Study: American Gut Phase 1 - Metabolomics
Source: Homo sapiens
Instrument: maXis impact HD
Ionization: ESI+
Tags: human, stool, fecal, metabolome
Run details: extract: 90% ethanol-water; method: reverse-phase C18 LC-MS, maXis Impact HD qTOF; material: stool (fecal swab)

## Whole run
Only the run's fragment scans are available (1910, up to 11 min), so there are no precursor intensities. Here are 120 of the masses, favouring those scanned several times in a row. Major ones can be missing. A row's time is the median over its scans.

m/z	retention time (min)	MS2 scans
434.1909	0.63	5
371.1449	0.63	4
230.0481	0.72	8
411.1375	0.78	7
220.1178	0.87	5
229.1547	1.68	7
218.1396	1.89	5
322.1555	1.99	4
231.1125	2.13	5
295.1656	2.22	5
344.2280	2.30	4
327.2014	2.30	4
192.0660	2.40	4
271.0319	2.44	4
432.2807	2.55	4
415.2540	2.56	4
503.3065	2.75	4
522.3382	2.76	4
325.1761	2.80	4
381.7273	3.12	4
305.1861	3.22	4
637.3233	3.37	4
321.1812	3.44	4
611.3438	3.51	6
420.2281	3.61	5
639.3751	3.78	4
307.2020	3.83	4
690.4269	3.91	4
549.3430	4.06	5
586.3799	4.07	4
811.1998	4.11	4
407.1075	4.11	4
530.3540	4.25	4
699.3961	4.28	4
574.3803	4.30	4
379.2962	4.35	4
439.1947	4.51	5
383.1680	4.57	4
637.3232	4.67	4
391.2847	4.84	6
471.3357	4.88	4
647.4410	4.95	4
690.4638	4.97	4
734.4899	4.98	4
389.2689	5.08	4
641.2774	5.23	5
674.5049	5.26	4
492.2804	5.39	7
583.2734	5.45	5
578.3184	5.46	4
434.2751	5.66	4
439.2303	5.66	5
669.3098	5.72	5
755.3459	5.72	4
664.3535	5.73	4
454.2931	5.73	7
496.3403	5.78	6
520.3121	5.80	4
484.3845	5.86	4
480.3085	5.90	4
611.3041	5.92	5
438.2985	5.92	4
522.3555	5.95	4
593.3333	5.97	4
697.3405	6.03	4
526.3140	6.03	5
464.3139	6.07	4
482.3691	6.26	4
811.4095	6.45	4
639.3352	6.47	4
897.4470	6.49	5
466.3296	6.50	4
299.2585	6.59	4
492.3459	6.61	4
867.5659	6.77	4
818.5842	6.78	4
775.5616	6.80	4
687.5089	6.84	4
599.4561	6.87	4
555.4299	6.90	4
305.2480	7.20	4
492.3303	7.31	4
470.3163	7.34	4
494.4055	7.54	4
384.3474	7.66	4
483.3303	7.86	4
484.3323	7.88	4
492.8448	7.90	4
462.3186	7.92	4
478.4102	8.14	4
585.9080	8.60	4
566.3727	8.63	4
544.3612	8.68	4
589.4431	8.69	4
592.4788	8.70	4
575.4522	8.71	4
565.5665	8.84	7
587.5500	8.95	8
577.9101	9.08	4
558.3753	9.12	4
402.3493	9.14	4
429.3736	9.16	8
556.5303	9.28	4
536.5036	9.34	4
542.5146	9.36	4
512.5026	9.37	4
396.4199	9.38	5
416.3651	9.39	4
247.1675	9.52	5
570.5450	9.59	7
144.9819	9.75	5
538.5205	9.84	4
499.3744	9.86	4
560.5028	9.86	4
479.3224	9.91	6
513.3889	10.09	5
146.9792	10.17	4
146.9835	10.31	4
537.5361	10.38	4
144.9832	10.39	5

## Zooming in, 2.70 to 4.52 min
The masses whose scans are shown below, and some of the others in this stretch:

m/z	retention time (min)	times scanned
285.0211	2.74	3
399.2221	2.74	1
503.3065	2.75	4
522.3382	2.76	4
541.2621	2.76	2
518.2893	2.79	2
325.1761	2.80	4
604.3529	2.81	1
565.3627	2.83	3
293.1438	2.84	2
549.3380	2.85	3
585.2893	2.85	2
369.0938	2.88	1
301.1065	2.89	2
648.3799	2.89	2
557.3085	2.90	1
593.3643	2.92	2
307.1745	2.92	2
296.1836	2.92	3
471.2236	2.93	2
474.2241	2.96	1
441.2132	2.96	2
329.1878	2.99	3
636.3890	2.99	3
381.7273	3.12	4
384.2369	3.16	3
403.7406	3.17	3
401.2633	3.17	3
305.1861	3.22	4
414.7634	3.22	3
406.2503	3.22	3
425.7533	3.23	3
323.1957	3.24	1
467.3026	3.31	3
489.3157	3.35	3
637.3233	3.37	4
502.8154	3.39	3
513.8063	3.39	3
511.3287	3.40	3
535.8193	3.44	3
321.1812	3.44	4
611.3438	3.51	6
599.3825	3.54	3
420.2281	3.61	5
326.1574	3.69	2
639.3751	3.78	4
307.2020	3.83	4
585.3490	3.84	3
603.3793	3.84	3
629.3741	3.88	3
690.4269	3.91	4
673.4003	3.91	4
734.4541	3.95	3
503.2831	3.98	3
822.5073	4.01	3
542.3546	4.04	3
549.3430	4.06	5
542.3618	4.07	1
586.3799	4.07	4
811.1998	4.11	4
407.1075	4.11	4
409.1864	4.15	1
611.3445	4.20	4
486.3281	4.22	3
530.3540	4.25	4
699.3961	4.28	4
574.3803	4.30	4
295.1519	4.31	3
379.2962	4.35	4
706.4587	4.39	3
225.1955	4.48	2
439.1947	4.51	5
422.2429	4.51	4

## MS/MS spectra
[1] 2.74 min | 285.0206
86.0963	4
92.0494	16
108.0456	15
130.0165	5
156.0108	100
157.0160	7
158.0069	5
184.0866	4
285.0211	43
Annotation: [M+H]+ of C10H9ClN4O2S, probably Sulfachloropyridazine, Nc1ccc(S(=O)(=O)Nc2ccc(Cl)nn2)cc1. Likely class: Benzene and substituted derivatives.
Peak assignments: 92.0494 C6H6N+; 130.0165 C4H5ClN3+; 156.0108 C6H6NO2S+; 285.0211 C10H10ClN4O2S+ precursor
Candidates for C10H9ClN4O2S [M+H]+, with the chance of each: Sulfachloropyridazine, Nc1ccc(S(=O)(=O)Nc2ccc(Cl)nn2)cc1 0.88; Sulfaclozine, Nc1ccc(S(=O)(=O)Nc2cncc(Cl)n2)cc1 0.04; none of these 0.08

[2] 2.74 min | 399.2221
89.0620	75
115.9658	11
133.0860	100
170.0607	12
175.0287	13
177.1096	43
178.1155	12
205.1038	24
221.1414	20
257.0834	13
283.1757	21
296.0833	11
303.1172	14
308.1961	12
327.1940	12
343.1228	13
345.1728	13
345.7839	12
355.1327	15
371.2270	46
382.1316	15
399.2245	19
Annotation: Best ion formula, uncertain: C17H35O10+. Some main peaks are unassigned, so the spectrum may be mixed.

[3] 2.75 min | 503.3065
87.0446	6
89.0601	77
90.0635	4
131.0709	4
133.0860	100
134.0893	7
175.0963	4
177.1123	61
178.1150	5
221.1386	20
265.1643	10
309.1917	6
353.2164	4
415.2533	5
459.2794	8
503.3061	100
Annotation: Putatively undecaethylene glycol (C22H46O12, [M+H]+): OCCOCCOCCOCCOCCOCCOCCOCCOCCOCCOCCO. (Organic oxygen compounds > Organooxygen compounds).
Peak assignments: 87.0446 C4H7O2+; 89.0601 C4H9O2+; 131.0709 C6H11O3+; 175.0963 C8H15O4+; 177.1123 C8H17O4+; 221.1386 C10H21O5+; 265.1643 C12H25O6+; 503.3061 C22H47O12+ precursor

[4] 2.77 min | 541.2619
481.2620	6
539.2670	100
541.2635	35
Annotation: Elutes with scan 3, and the two masses fit one molecule, C22H46O12, as [M+H]+ there and [M+K]+ here. That would make the ion C22H46KO12+.

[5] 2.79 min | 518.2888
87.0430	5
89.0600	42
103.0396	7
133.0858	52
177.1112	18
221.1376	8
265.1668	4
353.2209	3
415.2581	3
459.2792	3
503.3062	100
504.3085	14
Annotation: Low-mass fragments fit 103.0396 C4H7O3+, 89.0600 C4H9O2+.

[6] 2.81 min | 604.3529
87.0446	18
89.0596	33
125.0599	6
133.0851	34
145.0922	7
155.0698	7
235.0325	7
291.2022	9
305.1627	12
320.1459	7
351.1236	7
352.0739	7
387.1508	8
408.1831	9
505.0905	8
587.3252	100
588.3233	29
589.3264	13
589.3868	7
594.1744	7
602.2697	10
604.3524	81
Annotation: Best ion formula, uncertain: C26H54NO14+. This scan alone may not settle the call.
Peak assignments: 87.0446 C4H7O2+; 89.0596 C4H9O2+; 125.0599 C7H9O2+; 155.0698 C8H11O3+; 305.1627 C17H23NO4+•; 352.0739 C8H18NO14+; 387.1508 C14H27O12+; 587.3252 C26H51O14+ (NH3 lost); 588.3233 C25H50NO14+ (CH4 lost); 604.3524 C26H54NO14+ precursor

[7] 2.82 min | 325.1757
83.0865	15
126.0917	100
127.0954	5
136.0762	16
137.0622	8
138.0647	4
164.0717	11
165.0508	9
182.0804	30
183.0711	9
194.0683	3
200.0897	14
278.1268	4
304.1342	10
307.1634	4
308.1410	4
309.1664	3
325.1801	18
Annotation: Best ion formula, uncertain: C16H25N2O5+.
Peak assignments: 83.0865 C6H11+; 126.0917 C7H12NO+; 136.0762 C8H10NO+; 164.0717 C9H10NO2+; 165.0508 C4H9N2O5+; 182.0804 C9H12NO3+; 325.1801 C16H25N2O5+ precursor

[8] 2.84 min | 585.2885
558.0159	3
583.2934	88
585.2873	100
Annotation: Best ion formula, uncertain: C24H50KO13+. This scan alone may not settle the call.

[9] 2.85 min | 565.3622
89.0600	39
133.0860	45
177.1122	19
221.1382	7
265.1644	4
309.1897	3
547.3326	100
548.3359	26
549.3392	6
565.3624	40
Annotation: Low-mass fragments fit 89.0600 C4H9O2+. Candidate ion formulas, none certain: C26H53N4O7S+ 0.18.

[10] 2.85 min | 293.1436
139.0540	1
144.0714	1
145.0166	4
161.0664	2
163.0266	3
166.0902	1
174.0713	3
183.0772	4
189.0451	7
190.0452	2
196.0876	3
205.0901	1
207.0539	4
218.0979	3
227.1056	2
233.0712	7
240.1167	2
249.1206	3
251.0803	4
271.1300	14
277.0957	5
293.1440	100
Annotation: Likely calcium adduct ion: CaC15H25O3+.

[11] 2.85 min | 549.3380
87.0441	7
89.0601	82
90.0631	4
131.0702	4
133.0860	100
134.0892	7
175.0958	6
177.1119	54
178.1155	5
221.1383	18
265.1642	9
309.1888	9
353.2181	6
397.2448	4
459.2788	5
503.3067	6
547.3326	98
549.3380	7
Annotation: Low-mass fragments fit 89.0601 C4H9O2+, 87.0441 C4H7O2+.

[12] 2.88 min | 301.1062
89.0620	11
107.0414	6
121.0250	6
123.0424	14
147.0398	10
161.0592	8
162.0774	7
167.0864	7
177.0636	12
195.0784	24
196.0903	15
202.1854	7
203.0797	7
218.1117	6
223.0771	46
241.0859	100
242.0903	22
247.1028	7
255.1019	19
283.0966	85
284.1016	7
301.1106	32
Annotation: Likely formula C17H16O5 ([M+H]+, ion C17H17O5+).
Peak assignments: 161.0592 C10H9O2+; 167.0864 C13H11+; 223.0771 C15H11O2+ (C2H6O3 lost); 241.0859 C15H13O3+ (C2H4O2 lost); 255.1019 C16H15O3+ (CH2O2 lost); 283.0966 C17H15O4+ (H2O lost)

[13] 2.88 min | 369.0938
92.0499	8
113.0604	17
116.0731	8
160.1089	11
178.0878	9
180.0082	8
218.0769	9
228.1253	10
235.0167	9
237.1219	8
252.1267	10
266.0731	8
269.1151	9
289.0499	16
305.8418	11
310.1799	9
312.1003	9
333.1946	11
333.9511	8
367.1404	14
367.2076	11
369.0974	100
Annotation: Best ion formula, uncertain: C18H18NaO7+.

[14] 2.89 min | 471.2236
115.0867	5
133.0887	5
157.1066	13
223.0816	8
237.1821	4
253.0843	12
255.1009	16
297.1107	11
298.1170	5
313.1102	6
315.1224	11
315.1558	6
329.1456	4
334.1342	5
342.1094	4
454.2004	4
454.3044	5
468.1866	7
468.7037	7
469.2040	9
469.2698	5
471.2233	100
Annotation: Low-mass fragments fit 115.0867 C5H11N2O+.

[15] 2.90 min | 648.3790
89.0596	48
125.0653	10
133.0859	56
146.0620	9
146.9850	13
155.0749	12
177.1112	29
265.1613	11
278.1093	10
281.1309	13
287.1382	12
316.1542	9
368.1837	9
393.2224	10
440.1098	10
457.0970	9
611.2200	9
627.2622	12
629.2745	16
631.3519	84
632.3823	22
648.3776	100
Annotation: Ion formula C28H58NO15+; adduct and structure open. This scan alone may not settle the call.

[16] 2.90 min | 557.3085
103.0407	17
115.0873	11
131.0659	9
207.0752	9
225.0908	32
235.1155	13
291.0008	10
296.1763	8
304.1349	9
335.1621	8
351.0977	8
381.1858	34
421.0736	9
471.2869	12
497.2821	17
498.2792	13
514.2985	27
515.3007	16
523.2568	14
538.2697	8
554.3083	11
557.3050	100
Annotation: Precursor loses C2H2O to 515.3007. Low-mass fragments fit 115.0873 C5H11N2O+.

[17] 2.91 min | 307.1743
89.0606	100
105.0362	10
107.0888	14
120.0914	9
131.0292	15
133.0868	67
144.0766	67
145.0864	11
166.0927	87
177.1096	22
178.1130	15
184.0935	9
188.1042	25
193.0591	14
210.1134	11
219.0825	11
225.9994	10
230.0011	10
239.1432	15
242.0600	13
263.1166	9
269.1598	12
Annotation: Low-mass fragments fit 145.0864 C7H13O3+, 144.0766 C5H10N3O2+, 89.0606 C4H9O2+.

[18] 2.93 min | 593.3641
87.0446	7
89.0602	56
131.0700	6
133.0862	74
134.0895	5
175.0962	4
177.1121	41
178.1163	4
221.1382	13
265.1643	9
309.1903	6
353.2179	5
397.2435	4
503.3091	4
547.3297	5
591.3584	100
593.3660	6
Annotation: Low-mass fragments fit 89.0602 C4H9O2+, 87.0446 C4H7O2+.

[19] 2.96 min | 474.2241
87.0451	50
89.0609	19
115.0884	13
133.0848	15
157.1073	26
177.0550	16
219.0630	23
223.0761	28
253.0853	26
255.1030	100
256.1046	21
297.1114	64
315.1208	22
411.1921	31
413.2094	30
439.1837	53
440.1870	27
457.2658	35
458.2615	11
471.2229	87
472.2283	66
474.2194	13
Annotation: Best ion formula, uncertain: C24H32N3O7+. This scan alone may not settle the call.
Peak assignments: 87.0451 C4H7O2+; 177.0550 C10H9O3+; 219.0630 C10H9N3O3+•; 223.0761 C15H11O2+; 253.0853 C16H13O3+; 255.1030 C16H15O3+; 297.1114 C18H17O4+; 315.1208 C13H19N2O7+; 411.1921 C23H27N2O5+ (CH5NO2 lost); 413.2094 C23H29N2O5+ (CH3NO2 lost); 474.2194 C24H32N3O7+ precursor

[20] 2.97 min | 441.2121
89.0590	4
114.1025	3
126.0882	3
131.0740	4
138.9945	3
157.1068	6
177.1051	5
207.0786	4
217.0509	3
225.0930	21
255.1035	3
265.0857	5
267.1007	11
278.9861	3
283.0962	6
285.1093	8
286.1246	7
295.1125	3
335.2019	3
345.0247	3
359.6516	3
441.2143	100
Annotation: Low-mass fragments fit 114.1025 C5H12N3+, 89.0590 C4H9O2+.

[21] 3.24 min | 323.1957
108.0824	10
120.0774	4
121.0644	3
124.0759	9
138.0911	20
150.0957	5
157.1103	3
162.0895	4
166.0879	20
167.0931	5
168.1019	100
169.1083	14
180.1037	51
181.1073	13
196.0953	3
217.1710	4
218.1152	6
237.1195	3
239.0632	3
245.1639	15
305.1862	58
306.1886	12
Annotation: Best ion formula, uncertain: C17H27N2O4+.
Peak assignments: 124.0759 C7H10NO+; 138.0911 C8H12NO+; 168.1019 C9H14NO2+; 245.1639 C15H21N2O+ (C2H6O3 lost); 305.1862 C17H25N2O3+ (H2O lost)

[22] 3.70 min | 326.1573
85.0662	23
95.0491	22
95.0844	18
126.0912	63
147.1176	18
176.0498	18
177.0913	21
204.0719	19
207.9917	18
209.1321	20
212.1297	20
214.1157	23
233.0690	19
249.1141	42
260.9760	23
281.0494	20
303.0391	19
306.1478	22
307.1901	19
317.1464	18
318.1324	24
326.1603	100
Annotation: Low-mass fragments fit 147.1176 C11H15+.

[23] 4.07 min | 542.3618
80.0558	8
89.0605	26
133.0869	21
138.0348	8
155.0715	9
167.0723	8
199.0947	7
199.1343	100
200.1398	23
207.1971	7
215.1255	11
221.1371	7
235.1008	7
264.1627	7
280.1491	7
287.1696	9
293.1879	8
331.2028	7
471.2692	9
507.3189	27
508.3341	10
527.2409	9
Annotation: Low-mass fragments fit 89.0605 C4H9O2+.

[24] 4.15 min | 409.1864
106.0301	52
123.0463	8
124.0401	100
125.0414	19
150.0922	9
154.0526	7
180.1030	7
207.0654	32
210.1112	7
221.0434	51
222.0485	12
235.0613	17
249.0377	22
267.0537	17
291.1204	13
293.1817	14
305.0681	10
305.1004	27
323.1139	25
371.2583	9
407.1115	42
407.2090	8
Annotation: Low-mass fragments fit 150.0922 C9H12NO+, 124.0401 C6H6NO2+.

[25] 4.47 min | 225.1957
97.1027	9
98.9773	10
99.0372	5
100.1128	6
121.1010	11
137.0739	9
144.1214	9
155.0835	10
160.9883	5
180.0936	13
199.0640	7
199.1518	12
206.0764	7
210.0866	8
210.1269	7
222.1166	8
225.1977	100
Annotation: Best ion formula, uncertain: C13H25N2O+. This scan alone may not settle the call.

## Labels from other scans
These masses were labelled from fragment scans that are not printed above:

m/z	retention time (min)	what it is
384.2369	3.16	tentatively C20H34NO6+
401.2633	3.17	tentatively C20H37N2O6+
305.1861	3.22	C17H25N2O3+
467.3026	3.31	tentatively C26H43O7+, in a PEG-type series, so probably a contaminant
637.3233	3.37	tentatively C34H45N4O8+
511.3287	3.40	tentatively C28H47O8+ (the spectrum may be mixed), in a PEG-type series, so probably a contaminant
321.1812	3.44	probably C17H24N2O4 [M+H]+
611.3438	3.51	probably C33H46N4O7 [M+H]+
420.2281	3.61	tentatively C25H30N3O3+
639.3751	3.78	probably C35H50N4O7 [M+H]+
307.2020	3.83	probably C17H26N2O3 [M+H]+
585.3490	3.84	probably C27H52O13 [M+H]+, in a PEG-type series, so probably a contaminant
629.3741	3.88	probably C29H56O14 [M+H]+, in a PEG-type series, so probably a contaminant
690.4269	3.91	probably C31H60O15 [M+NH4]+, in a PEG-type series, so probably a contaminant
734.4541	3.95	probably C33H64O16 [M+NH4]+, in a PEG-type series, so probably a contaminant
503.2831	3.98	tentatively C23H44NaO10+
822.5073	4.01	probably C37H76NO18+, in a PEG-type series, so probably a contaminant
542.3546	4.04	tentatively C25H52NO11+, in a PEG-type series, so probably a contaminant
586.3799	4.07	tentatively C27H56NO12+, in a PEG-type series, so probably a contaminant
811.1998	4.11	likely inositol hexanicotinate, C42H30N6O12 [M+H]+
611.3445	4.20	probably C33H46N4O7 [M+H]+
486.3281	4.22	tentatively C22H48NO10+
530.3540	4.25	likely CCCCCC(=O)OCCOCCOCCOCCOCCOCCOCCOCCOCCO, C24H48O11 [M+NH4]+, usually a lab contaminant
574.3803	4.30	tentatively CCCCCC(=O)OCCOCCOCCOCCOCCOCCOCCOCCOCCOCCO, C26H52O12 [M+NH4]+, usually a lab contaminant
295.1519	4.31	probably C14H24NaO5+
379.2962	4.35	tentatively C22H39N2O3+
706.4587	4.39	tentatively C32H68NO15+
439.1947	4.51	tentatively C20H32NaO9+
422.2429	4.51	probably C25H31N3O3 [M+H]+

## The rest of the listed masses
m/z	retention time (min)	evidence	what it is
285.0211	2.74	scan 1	likely Sulfachloropyridazine, C10H9ClN4O2S [M+H]+, often an added standard
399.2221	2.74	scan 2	tentatively C17H35O10+ (the spectrum may be mixed)
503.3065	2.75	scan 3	putatively undecaethylene glycol, C22H46O12 [M+H]+, usually a lab contaminant
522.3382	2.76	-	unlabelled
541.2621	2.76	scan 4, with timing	probably [M+K]+ of the molecule that gives 503.3065 (putatively undecaethylene glycol), usually a lab contaminant
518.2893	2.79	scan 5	unlabelled
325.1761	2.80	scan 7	tentatively C16H25N2O5+
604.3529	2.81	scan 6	tentatively C26H54NO14+
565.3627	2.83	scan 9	unlabelled
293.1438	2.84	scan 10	probably a calcium adduct ion
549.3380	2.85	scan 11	unlabelled
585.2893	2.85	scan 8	tentatively C24H50KO13+
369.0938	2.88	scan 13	tentatively C18H18NaO7+
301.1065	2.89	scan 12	probably C17H16O5 [M+H]+
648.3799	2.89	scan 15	probably C28H58NO15+
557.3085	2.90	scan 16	unlabelled
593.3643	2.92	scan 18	unlabelled
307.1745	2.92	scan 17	unlabelled
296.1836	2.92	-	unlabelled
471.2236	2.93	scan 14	unlabelled
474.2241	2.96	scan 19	tentatively C24H32N3O7+
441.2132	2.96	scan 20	unlabelled
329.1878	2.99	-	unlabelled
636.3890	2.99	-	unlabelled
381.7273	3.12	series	probably a PEG-type polymer or detergent, in a series 44.026 Da apart in neutral mass
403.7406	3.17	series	probably a PEG-type polymer or detergent, in a series 44.026 Da apart in neutral mass
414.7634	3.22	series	probably a PEG-type polymer or detergent, in a series 44.026 Da apart in neutral mass
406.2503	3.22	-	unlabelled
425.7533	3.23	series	probably a PEG-type polymer or detergent, in a series 44.026 Da apart in neutral mass
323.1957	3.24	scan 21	tentatively C17H27N2O4+
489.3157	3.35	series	probably a PEG-type polymer or detergent, in a series 44.026 Da apart in neutral mass
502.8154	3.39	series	probably a PEG-type polymer or detergent, in a series 44.026 Da apart in neutral mass
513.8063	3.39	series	probably a PEG-type polymer or detergent, in a series 44.026 Da apart in neutral mass
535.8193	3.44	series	probably a PEG-type polymer or detergent, in a series 44.026 Da apart in neutral mass
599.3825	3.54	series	probably a PEG-type polymer or detergent, in a series 44.026 Da apart in neutral mass
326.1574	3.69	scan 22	unlabelled
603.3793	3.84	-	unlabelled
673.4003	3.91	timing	probably [M+H]+ of the molecule that gives 690.4269 (C31H60O15), in a PEG-type series, so probably a contaminant
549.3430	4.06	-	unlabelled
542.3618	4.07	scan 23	unlabelled
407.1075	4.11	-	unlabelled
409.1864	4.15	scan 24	unlabelled
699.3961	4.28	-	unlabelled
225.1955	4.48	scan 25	tentatively C13H25N2O+

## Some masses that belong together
- At 2.75 min, 2 masses probably come from one molecule, putatively undecaethylene glycol (C22H46O12), usually a lab contaminant: 503.3065 [M+H]+ and 541.2621 [M+K]+.
- At 3.91 min, 2 masses probably come from one molecule, C31H60O15, in a PEG-type series, so probably a contaminant: 690.4269 [M+NH4]+ and 673.4003 [M+H]+.